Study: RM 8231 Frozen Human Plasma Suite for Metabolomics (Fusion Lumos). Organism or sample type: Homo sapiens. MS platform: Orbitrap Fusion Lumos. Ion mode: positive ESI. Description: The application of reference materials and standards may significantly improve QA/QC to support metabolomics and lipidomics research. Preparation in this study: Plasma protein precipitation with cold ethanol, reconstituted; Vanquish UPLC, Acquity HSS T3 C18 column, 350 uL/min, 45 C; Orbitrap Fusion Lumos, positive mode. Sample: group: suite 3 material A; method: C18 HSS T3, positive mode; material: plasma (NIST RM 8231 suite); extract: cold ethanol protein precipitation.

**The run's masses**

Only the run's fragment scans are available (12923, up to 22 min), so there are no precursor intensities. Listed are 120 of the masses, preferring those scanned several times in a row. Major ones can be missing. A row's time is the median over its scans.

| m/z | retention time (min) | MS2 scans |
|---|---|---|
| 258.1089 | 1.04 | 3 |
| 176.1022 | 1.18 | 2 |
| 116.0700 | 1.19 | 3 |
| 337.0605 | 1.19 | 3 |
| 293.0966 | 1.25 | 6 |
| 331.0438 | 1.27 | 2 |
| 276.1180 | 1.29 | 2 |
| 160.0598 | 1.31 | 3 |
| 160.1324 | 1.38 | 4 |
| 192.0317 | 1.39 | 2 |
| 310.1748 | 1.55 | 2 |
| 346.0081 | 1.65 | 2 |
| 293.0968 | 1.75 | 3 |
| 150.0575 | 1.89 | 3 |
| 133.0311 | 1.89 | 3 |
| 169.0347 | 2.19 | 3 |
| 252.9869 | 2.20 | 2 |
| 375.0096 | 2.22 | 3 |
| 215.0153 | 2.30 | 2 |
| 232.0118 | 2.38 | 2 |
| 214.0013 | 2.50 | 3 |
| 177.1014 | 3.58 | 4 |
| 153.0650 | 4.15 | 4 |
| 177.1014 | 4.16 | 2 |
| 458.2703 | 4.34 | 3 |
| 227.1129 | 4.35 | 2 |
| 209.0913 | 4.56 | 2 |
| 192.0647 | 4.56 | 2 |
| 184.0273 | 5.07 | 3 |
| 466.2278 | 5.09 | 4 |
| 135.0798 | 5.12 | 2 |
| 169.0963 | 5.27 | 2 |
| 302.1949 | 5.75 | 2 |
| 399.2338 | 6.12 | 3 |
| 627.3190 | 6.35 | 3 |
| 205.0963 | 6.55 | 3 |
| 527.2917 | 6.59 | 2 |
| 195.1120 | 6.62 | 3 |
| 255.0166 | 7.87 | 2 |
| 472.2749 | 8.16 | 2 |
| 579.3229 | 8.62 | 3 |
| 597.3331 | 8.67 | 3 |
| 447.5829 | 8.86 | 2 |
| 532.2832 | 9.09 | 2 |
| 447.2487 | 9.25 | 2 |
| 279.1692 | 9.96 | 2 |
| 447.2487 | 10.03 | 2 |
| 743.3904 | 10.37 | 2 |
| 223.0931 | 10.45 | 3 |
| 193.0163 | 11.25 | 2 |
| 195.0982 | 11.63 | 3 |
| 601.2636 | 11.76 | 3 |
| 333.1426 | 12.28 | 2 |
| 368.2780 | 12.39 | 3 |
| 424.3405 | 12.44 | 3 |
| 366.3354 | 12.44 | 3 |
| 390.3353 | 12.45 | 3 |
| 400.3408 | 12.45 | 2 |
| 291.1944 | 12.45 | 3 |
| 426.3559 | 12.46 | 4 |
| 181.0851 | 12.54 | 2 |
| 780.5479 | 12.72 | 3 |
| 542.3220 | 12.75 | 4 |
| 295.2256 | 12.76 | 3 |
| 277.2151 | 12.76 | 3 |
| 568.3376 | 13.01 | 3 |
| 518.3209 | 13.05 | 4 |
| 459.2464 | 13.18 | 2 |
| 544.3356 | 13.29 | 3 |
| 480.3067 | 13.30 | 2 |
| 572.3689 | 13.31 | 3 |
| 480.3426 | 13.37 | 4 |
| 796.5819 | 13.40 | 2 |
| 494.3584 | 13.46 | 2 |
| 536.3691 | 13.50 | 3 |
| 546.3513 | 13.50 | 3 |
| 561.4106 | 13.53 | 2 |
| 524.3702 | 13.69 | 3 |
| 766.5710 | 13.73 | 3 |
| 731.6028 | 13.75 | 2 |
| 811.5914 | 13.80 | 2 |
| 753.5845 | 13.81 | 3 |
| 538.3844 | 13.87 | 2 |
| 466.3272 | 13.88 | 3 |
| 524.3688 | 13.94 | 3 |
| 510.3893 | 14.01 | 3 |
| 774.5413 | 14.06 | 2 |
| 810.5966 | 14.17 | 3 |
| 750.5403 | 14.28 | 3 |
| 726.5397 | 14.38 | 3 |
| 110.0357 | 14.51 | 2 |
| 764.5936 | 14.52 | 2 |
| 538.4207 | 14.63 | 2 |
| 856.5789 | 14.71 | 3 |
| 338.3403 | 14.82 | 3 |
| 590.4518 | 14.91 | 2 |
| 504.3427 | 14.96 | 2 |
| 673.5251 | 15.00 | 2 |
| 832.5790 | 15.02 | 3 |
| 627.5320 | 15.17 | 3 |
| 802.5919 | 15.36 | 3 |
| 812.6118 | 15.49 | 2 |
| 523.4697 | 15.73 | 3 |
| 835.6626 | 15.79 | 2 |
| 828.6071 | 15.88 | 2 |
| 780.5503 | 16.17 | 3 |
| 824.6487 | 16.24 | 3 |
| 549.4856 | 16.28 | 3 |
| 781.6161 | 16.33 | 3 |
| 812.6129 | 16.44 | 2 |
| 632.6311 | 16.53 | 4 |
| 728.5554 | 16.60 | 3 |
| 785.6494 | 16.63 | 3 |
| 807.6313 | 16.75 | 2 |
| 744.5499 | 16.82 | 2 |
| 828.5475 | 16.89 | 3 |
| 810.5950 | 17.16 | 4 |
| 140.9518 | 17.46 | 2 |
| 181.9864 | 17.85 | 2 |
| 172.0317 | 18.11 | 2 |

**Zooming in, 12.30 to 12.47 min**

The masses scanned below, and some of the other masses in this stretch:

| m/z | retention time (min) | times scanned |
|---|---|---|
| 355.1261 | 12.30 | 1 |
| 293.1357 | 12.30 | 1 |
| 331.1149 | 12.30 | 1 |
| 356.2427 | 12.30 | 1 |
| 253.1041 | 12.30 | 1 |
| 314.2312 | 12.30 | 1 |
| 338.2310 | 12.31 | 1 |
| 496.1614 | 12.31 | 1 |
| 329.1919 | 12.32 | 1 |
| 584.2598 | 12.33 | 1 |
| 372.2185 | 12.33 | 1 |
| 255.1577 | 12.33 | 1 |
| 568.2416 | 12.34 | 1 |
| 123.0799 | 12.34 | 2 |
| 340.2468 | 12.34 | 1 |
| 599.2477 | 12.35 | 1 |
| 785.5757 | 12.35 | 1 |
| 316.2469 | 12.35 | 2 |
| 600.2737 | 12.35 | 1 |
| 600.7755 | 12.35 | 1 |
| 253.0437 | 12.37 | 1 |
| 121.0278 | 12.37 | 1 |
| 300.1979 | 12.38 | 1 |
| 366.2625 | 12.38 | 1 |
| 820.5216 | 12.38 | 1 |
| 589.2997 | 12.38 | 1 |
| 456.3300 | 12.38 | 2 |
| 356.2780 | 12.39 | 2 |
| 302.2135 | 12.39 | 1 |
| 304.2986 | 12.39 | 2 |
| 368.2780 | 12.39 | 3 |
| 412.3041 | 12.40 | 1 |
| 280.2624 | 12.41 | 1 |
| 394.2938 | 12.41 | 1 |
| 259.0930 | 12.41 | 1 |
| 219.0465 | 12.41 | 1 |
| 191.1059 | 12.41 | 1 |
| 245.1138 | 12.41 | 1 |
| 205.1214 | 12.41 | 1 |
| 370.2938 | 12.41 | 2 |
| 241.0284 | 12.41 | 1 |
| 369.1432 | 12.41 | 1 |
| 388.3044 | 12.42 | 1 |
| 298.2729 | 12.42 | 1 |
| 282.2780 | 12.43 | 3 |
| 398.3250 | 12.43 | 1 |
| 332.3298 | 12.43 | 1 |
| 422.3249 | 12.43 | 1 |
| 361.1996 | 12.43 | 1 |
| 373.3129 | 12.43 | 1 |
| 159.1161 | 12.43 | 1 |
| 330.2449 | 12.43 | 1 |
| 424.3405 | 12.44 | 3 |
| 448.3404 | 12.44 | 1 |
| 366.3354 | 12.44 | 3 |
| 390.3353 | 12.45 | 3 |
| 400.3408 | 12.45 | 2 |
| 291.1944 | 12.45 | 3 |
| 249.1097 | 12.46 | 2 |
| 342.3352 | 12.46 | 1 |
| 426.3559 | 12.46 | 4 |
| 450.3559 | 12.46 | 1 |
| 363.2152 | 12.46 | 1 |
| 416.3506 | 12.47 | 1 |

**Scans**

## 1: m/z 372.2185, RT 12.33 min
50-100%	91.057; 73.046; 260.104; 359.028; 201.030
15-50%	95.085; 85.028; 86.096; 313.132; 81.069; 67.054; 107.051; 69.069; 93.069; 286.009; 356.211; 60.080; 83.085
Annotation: Low-mass fragments fit 95.085 C7H11+, 93.069 C7H9+, 86.096 C5H12N+, 85.028 C4H5O2+, 83.085 C6H11+, 81.069 C6H9+, 69.069 C5H9+, 67.054 C5H7+, 60.080 C3H10N+. No formula scored well. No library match.

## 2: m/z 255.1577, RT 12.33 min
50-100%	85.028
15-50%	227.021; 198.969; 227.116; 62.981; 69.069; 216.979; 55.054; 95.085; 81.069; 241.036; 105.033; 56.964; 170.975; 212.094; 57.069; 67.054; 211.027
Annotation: Likely formula C14H22O4 ([M+H]+, ion C14H23O4+). This ion alone may not settle the call.
Peaks: 55.054 C4H7+; 57.069 C4H9+; 67.054 C5H7+; 69.069 C5H9+; 81.069 C6H9+; 85.028 C4H5O2+; 95.085 C7H11+; 105.033 C7H5O+

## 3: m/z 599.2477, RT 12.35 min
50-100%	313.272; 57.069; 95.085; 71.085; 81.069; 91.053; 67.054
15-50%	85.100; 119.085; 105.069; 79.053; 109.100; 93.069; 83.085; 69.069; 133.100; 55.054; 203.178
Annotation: Likely formula C33H34N4O7 ([M+H]+, ion C33H35N4O7+). Likely class: Tetrapyrroles and derivatives. This scan alone may not settle the call.
Peaks: 55.054 C4H7+; 57.069 C4H9+; 67.054 C5H7+; 69.069 C5H9+; 71.085 C5H11+; 79.053 C6H7+; 81.069 C6H9+; 83.085 C6H11+; 85.100 C6H13+; 91.053 C7H7+; 93.069 C7H9+; 95.085 C7H11+; 105.069 C8H9+; 109.100 C8H13+; 119.085 C9H11+; 133.100 C10H13+; 203.178 C15H23+

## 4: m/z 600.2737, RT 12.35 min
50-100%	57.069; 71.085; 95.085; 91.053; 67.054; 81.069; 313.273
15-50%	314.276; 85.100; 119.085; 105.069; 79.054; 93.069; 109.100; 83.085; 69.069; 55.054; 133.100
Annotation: Low-mass fragments fit 133.100 C10H13+, 119.085 C9H11+, 109.100 C8H13+, 105.069 C8H9+, 95.085 C7H11+, 93.069 C7H9+, 91.053 C7H7+, 85.100 C6H13+, 83.085 C6H11+, 81.069 C6H9+, 79.054 C6H7+, 71.085 C5H11+, 69.069 C5H9+, 67.054 C5H7+, 57.069 C4H9+, 55.054 C4H7+. No formula scored well. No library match.

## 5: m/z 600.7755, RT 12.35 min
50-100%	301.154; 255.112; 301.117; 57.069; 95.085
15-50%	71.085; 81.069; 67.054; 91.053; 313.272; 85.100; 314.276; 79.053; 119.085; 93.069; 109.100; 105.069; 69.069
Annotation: Low-mass fragments fit 119.085 C9H11+, 109.100 C8H13+, 105.069 C8H9+, 95.085 C7H11+, 93.069 C7H9+, 91.053 C7H7+, 85.100 C6H13+, 81.069 C6H9+, 79.053 C6H7+, 71.085 C5H11+, 69.069 C5H9+, 67.054 C5H7+, 57.069 C4H9+. No formula scored well. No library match.

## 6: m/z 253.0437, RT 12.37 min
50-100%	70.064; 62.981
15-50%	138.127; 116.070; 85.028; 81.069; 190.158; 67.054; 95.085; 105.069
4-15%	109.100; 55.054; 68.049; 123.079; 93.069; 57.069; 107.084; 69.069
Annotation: Low-mass fragments fit 85.028 C4H5O2+, 70.064 C4H8N+, 68.049 C4H6N+, 67.054 C5H7+, 55.054 C4H7+. No formula scored well. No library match.

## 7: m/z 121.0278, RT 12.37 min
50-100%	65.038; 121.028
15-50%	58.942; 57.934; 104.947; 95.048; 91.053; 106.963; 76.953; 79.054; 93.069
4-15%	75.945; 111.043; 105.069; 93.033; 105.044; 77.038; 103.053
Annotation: [M+H-H2O]+ of C7H6O3; best candidate, uncertain: Salicylic acid, O=C(O)c1ccccc1O. Much of the strong signal is not assigned to this ion.

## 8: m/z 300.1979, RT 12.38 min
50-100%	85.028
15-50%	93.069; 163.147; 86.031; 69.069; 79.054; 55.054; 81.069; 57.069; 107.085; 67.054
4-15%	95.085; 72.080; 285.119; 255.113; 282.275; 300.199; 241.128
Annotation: Ion formula C16H30NO2S+; adduct and structure open. This scan alone may not settle the call.
Peaks: 55.054 C4H7+; 57.069 C4H9+; 67.054 C5H7+; 69.069 C5H9+; 72.080 C4H10N+; 79.054 C6H7+; 81.069 C6H9+; 85.028 C4H5O2+; 93.069 C7H9+; 95.085 C7H11+; 107.085 C8H11+; 163.147 C12H19+; 300.199 C16H30NO2S+ (precursor)

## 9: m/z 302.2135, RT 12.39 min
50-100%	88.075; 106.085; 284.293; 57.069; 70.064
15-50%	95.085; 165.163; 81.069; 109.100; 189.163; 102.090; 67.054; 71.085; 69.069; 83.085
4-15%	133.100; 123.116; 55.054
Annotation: Low-mass fragments fit 165.163 C12H21+, 123.116 C9H15+, 109.100 C8H13+, 106.085 C4H12NO2+, 102.090 C5H12NO+, 95.085 C7H11+, 88.075 C4H10NO+, 83.085 C6H11+, 81.069 C6H9+, 71.085 C5H11+, 70.064 C4H8N+, 69.069 C5H9+, 67.054 C5H7+, 57.069 C4H9+, 55.054 C4H7+. No formula scored well. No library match.

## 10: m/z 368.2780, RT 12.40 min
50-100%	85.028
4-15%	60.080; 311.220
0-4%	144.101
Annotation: Ion formula C21H38NO4+; adduct and structure open. Likely class: Fatty Acyls.
Peaks: 60.080 C3H10N+; 85.028 C4H5O2+; 311.220 C18H31O4+ (C3H7N lost)

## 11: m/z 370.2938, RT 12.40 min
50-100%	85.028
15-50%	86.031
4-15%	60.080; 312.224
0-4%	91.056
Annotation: Ion formula C21H40NO4+; adduct and structure open. Likely class: Fatty Acyls.
Peaks: 60.080 C3H10N+; 85.028 C4H5O2+

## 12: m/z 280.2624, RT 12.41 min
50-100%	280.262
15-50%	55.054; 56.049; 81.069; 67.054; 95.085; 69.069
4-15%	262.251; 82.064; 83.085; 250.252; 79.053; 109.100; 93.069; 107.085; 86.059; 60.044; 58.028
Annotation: Ion formula C18H34NO+; adduct and structure open.
Peaks: 55.054 C4H7+; 56.049 C3H6N+; 58.028 C2H4NO+; 60.044 C2H6NO+; 67.054 C5H7+; 69.069 C5H9+; 79.053 C6H7+; 81.069 C6H9+; 82.064 C5H8N+; 83.085 C6H11+; 86.059 C4H8NO+; 93.069 C7H9+; 95.085 C7H11+; 107.085 C8H11+; 109.100 C8H13+; 250.252 C17H32N+ (CH2O lost); 262.251 C18H32N+ (H2O lost); 280.262 C18H34NO+ (precursor)

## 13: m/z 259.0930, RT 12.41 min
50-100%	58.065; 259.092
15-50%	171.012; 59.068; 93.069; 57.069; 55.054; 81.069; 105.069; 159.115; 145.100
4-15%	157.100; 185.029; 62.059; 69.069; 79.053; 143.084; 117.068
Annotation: Likely formula C13H16O4 ([M+Na]+, ion C13H16NaO4+).
Peaks: 55.054 C4H7+; 57.069 C4H9+; 69.069 C5H9+; 79.053 C6H7+; 81.069 C6H9+; 93.069 C7H9+; 105.069 C8H9+; 117.068 C9H9+; 143.084 C11H11+; 145.100 C11H13+; 157.100 C12H13+; 259.092 C13H16NaO4+ (precursor)

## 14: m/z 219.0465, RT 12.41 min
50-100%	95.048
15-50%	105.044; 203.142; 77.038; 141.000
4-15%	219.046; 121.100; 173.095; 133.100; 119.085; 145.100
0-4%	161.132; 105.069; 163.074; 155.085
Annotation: [M+H]+ of C12H10O2S: Diphenylsulfone, O=S(=O)(c1ccccc1)c1ccccc1. Likely class: Benzene and substituted derivatives.
Peaks: 77.038 C6H5+ phenyl; 95.048 C6H7O+; 119.085 C9H11+ (C3O2S lost); 141.000 C6H5O2S+ (piece *S(=O)(=O)c1ccccc1); 219.046 C12H11O2S+ (precursor)
Ranked candidates for C12H10O2S [M+H]+: Diphenylsulfone, O=S(=O)(c1ccccc1)c1ccccc1 0.93; none of these 0.07

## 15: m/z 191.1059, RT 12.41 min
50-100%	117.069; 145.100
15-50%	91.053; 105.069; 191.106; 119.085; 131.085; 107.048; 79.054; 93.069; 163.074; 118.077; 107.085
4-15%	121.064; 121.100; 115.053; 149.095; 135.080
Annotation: [M+H]+ of C12H14O2; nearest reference C(=CCC)c1oc(O)c2c1CCC=C2, or a close isomer.
Peaks: 79.054 C6H7+; 91.053 C7H7+; 93.069 C7H9+ (C5H6O2 lost); 105.069 C8H9+ (C4H6O2 lost); 107.048 C7H7O+ (C5H8O lost); 107.085 C8H11+ (C4H4O2 lost); 115.053 C9H7+ (C3H8O2 lost); 117.069 C9H9+ (C3H6O2 lost); 119.085 C9H11+ (C3H4O2 lost); 121.064 C8H9O+ (C4H6O lost); 121.100 C9H13+ (C3H2O2 lost); 131.085 C10H11+ (C2H4O2 lost); 145.100 C11H13+ (CH2O2 lost); 191.106 C12H15O2+ (precursor)

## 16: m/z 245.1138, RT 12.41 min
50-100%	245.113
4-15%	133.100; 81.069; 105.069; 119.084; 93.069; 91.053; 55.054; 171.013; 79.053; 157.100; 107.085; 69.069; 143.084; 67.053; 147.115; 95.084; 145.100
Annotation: Low-mass fragments fit 157.100 C12H13+, 147.115 C11H15+, 145.100 C11H13+, 133.100 C10H13+, 119.084 C9H11+, 107.085 C8H11+, 105.069 C8H9+, 95.084 C7H11+, 93.069 C7H9+, 91.053 C7H7+, 81.069 C6H9+, 79.053 C6H7+, 69.069 C5H9+, 67.053 C5H7+, 55.054 C4H7+. No formula scored well. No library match.

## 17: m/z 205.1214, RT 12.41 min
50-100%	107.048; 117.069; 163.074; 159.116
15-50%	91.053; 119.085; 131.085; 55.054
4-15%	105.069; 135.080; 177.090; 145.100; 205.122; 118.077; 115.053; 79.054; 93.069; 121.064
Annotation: [M+H-H2O]+ of C13H18O3: 2-Hydroxyibuprofen, CC(C(=O)O)c1ccc(CC(C)(C)O)cc1. Likely class: Phenylpropanoic acids.
Peaks: 55.054 C4H7+; 79.054 C6H7+; 91.053 C7H7+ benzyl/tropylium; 93.069 C7H9+; 105.069 C8H9+; 107.048 C7H7O+ (C6H10O lost); 115.053 C9H7+ (C4H10O2 lost); 117.069 C9H9+ (C4H8O2 lost); 119.085 C9H11+ (C4H6O2 lost); 121.064 C8H9O+ (C5H8O lost); 131.085 C10H11+ (C3H6O2 lost); 135.080 C9H11O+ (C4H6O lost); 145.100 C11H13+ (C2H4O2 lost); 159.116 C12H15+ (CH2O2 lost); 163.074 C10H11O2+ (C3H6 lost); 177.090 C11H13O2+ (C2H4 lost); 205.122 C13H17O2+ (precursor)
Ranked candidates for C13H18O3 [M+H-H2O]+: 2-Hydroxyibuprofen, CC(C(=O)O)c1ccc(CC(C)(C)O)cc1 0.93; none of these 0.07

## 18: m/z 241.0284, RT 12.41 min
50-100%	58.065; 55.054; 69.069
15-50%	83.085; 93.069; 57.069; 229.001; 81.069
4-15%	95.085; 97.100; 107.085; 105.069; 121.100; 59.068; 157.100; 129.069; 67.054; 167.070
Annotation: Appears at about the same time as scan 14, and together they fit one molecule, C12H10O2S, as [M+H]+ there and [M+Na]+ here. The ion is then C12H10NaO2S+.

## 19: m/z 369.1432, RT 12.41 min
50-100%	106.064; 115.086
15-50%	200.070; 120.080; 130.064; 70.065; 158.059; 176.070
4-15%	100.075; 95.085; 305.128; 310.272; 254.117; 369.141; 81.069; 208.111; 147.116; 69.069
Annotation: Likely formula C20H20N2O5 ([M+H]+, ion C20H21N2O5+). Likely class: Carboxylic acids and derivatives.
Peaks: 69.069 C5H9+; 70.065 C4H8N+; 81.069 C6H9+; 95.085 C7H11+; 100.075 C5H10NO+; 106.064 C7H8N+; 115.086 C5H11N2O+; 120.080 C8H10N+; 130.064 C9H8N+; 147.116 C11H15+; 158.059 C10H8NO+; 176.070 C10H10NO2+; 200.070 C12H10NO2+; 208.111 C15H14N+; 254.117 C16H16NO2+; 369.141 C20H21N2O5+ (precursor)
Ranked candidates for C20H20N2O5 [M+H]+: O=C(O)CC(N=Cc1ccccc1)C(=O)NC(Cc1ccccc1)C(=O)O (in silico) 0.13; O=C(O)CC1NC(c2ccccc2)N(C(Cc2ccccc2)C(=O)O)C1=O (in silico) 0.05; none of these 0.82

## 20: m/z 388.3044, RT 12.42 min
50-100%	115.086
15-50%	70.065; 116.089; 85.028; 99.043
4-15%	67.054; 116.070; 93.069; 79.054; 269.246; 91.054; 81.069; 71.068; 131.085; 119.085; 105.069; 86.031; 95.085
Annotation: Ion formula C21H42NO5+; adduct and structure open. This ion alone may not settle the call.
Peaks: 67.054 C5H7+; 70.065 C4H8N+; 79.054 C6H7+; 81.069 C6H9+; 85.028 C4H5O2+; 91.054 C7H7+; 93.069 C7H9+; 95.085 C7H11+; 99.043 C5H7O2+; 105.069 C8H9+; 116.070 C5H10NO2+; 119.085 C9H11+; 131.085 C10H11+; 269.246 C17H33O2+

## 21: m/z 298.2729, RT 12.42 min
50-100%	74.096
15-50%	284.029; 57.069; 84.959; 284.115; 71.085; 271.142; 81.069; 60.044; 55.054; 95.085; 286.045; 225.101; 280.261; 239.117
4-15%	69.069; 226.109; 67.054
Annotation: Ion formula C18H36NO2+; adduct and structure open.
Peaks: 55.054 C4H7+; 57.069 C4H9+; 60.044 C2H6NO+; 67.054 C5H7+; 69.069 C5H9+; 71.085 C5H11+; 74.096 C4H12N+; 81.069 C6H9+; 95.085 C7H11+; 280.261 C18H34NO+ (H2O lost)

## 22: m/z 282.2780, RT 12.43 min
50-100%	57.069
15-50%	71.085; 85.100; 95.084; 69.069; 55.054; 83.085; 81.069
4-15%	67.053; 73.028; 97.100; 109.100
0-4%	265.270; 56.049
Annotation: Ion formula C18H36NO+; adduct and structure open.
Peaks: 55.054 C4H7+; 57.069 C4H9+; 67.053 C5H7+; 69.069 C5H9+; 71.085 C5H11+; 81.069 C6H9+; 83.085 C6H11+; 85.100 C6H13+; 95.084 C7H11+; 97.100 C7H13+; 109.100 C8H13+

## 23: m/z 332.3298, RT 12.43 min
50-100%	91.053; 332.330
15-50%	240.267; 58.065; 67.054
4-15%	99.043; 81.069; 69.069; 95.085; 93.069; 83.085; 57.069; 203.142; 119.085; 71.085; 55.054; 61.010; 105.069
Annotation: Benzyl-dimethyl-tetradecylammonium, CCCCCCCCCCCCCC[N+](C)(C)Cc1ccccc1 or a close isomer (C23H42N, [M]+).
Peaks: 55.054 C4H7+; 57.069 C4H9+; 58.065 C3H8N+; 67.054 C5H7+; 69.069 C5H9+; 71.085 C5H11+; 81.069 C6H9+; 83.085 C6H11+; 91.053 C7H7+; 93.069 C7H9+; 95.085 C7H11+; 105.069 C8H9+; 119.085 C9H11+; 240.267 C16H34N+ (C7H8 lost); 332.330 C23H42N+ (precursor)

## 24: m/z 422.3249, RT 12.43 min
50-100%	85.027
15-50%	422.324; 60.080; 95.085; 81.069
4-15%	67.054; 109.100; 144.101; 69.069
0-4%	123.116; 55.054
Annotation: Ion formula C25H44NO4+; adduct and structure open.
Peaks: 60.080 C3H10N+; 67.054 C5H7+; 69.069 C5H9+; 81.069 C6H9+; 85.027 C4H5O2+; 95.085 C7H11+; 109.100 C8H13+; 144.101 C7H14NO2+; 422.324 C25H44NO4+ (precursor)

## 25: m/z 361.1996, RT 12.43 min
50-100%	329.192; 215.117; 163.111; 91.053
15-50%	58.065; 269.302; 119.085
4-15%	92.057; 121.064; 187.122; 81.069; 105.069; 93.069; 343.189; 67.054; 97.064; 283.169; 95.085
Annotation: Low-mass fragments fit 163.111 C11H15O+, 121.064 C8H9O+, 119.085 C9H11+, 105.069 C8H9+, 97.064 C6H9O+, 95.085 C7H11+, 93.069 C7H9+, 91.053 C7H7+, 81.069 C6H9+, 67.054 C5H7+, 58.065 C3H8N+. No formula scored well. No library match.

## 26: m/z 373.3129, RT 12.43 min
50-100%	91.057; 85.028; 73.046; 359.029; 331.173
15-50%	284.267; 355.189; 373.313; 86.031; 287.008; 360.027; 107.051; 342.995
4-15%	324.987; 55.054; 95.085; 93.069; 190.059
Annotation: Tentative composition C21H42NO4+. The selected precursor is its M+1 isotope peak.

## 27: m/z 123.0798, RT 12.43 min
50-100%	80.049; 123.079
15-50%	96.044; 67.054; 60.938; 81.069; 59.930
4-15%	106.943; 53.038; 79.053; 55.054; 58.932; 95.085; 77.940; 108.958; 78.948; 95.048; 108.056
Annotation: Tentative composition C8H11O+. This scan alone may not settle the call.

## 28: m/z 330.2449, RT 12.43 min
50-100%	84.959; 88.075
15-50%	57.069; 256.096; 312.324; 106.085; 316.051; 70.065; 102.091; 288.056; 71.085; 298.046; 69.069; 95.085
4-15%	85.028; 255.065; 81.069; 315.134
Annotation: Low-mass fragments fit 106.085 C4H12NO2+, 102.091 C5H12NO+, 95.085 C7H11+, 88.075 C4H10NO+, 85.028 C4H5O2+, 81.069 C6H9+, 71.085 C5H11+, 70.065 C4H8N+, 69.069 C5H9+, 57.069 C4H9+. No formula scored well. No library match.

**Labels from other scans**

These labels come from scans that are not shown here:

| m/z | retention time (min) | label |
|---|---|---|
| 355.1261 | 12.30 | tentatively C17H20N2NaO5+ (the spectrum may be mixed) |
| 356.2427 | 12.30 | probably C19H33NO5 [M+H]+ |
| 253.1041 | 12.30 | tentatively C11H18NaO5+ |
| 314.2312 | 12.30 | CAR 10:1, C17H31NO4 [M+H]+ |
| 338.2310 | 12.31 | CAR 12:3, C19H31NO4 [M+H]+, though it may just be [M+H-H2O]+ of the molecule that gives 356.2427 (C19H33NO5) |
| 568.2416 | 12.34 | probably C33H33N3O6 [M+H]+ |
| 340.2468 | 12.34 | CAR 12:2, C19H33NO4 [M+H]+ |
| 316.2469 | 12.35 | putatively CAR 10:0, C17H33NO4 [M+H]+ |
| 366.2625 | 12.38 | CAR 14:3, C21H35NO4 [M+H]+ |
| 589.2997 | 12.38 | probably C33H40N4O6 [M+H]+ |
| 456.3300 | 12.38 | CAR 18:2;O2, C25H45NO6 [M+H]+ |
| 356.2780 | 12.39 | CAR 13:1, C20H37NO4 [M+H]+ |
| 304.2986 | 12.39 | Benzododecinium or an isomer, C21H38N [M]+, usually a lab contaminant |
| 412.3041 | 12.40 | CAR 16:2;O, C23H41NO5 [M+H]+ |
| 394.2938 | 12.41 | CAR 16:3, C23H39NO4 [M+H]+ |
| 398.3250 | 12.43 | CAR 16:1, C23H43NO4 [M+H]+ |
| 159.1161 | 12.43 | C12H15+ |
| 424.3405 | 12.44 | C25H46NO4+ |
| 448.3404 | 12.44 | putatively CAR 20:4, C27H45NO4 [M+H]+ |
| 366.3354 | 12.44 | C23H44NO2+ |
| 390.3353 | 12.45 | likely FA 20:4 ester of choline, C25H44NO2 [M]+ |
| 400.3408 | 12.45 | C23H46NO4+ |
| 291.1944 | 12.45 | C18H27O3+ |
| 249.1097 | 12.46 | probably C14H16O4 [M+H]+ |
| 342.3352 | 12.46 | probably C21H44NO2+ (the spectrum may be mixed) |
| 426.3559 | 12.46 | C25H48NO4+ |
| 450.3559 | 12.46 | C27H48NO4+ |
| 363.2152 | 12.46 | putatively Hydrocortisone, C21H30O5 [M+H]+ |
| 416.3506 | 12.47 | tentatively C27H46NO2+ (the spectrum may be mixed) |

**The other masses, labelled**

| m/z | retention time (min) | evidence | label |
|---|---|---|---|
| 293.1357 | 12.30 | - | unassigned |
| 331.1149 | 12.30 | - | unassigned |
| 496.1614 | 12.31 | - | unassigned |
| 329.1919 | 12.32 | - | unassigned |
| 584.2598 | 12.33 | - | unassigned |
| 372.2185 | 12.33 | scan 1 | unassigned |
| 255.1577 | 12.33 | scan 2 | probably C14H22O4 [M+H]+ |
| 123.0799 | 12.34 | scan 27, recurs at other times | tentatively C8H11O+ (perhaps background, or a peak's tail) |
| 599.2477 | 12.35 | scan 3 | probably C33H34N4O7 [M+H]+ |
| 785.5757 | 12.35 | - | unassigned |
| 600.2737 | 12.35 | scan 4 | unassigned |
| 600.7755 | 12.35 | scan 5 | unassigned |
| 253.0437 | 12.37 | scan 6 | unassigned |
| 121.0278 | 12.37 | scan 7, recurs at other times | tentatively Salicylic acid, C7H6O3 [M+H-H2O]+ (the spectrum may be mixed) (perhaps background, or a peak's tail) |
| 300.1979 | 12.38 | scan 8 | probably C16H30NO2S+ |
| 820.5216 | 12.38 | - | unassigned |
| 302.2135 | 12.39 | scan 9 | unassigned |
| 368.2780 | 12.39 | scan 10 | C21H38NO4+ |
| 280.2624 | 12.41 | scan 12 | C18H34NO+ |
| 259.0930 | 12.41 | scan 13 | probably C13H16O4 [M+Na]+ |
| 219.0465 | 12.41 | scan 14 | Diphenylsulfone, C12H10O2S [M+H]+, usually a lab contaminant |
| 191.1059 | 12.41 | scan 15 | tentatively CCC=Cc1oc(O)c2c1CCC=C2 or an isomer, C12H14O2 [M+H]+ |
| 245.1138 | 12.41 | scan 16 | unassigned |
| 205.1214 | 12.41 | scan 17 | 2-Hydroxyibuprofen, C13H18O3 [M+H-H2O]+ |
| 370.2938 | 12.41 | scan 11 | C21H40NO4+ |
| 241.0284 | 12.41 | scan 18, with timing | probably [M+Na]+ of the molecule that gives 219.0465 (Diphenylsulfone), usually a lab contaminant |
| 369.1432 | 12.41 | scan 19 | probably C20H20N2O5 [M+H]+ |
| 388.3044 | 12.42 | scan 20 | probably C21H42NO5+ |
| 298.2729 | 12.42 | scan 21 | C18H36NO2+ |
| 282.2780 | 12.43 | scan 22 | C18H36NO+ |
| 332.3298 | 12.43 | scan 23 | Benzyl-dimethyl-tetradecylammonium or an isomer, C23H42N [M]+, usually a lab contaminant |
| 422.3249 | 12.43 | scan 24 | C25H44NO4+ |
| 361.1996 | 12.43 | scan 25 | unassigned |
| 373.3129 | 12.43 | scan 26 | perhaps an isotope peak of C21H42NO4+ |
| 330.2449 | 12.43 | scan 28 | unassigned |

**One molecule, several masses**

- At 12.41 min, 2 masses probably come from one molecule, Diphenylsulfone (C12H10O2S), usually a lab contaminant: 219.0465 [M+H]+ and 241.0284 [M+Na]+.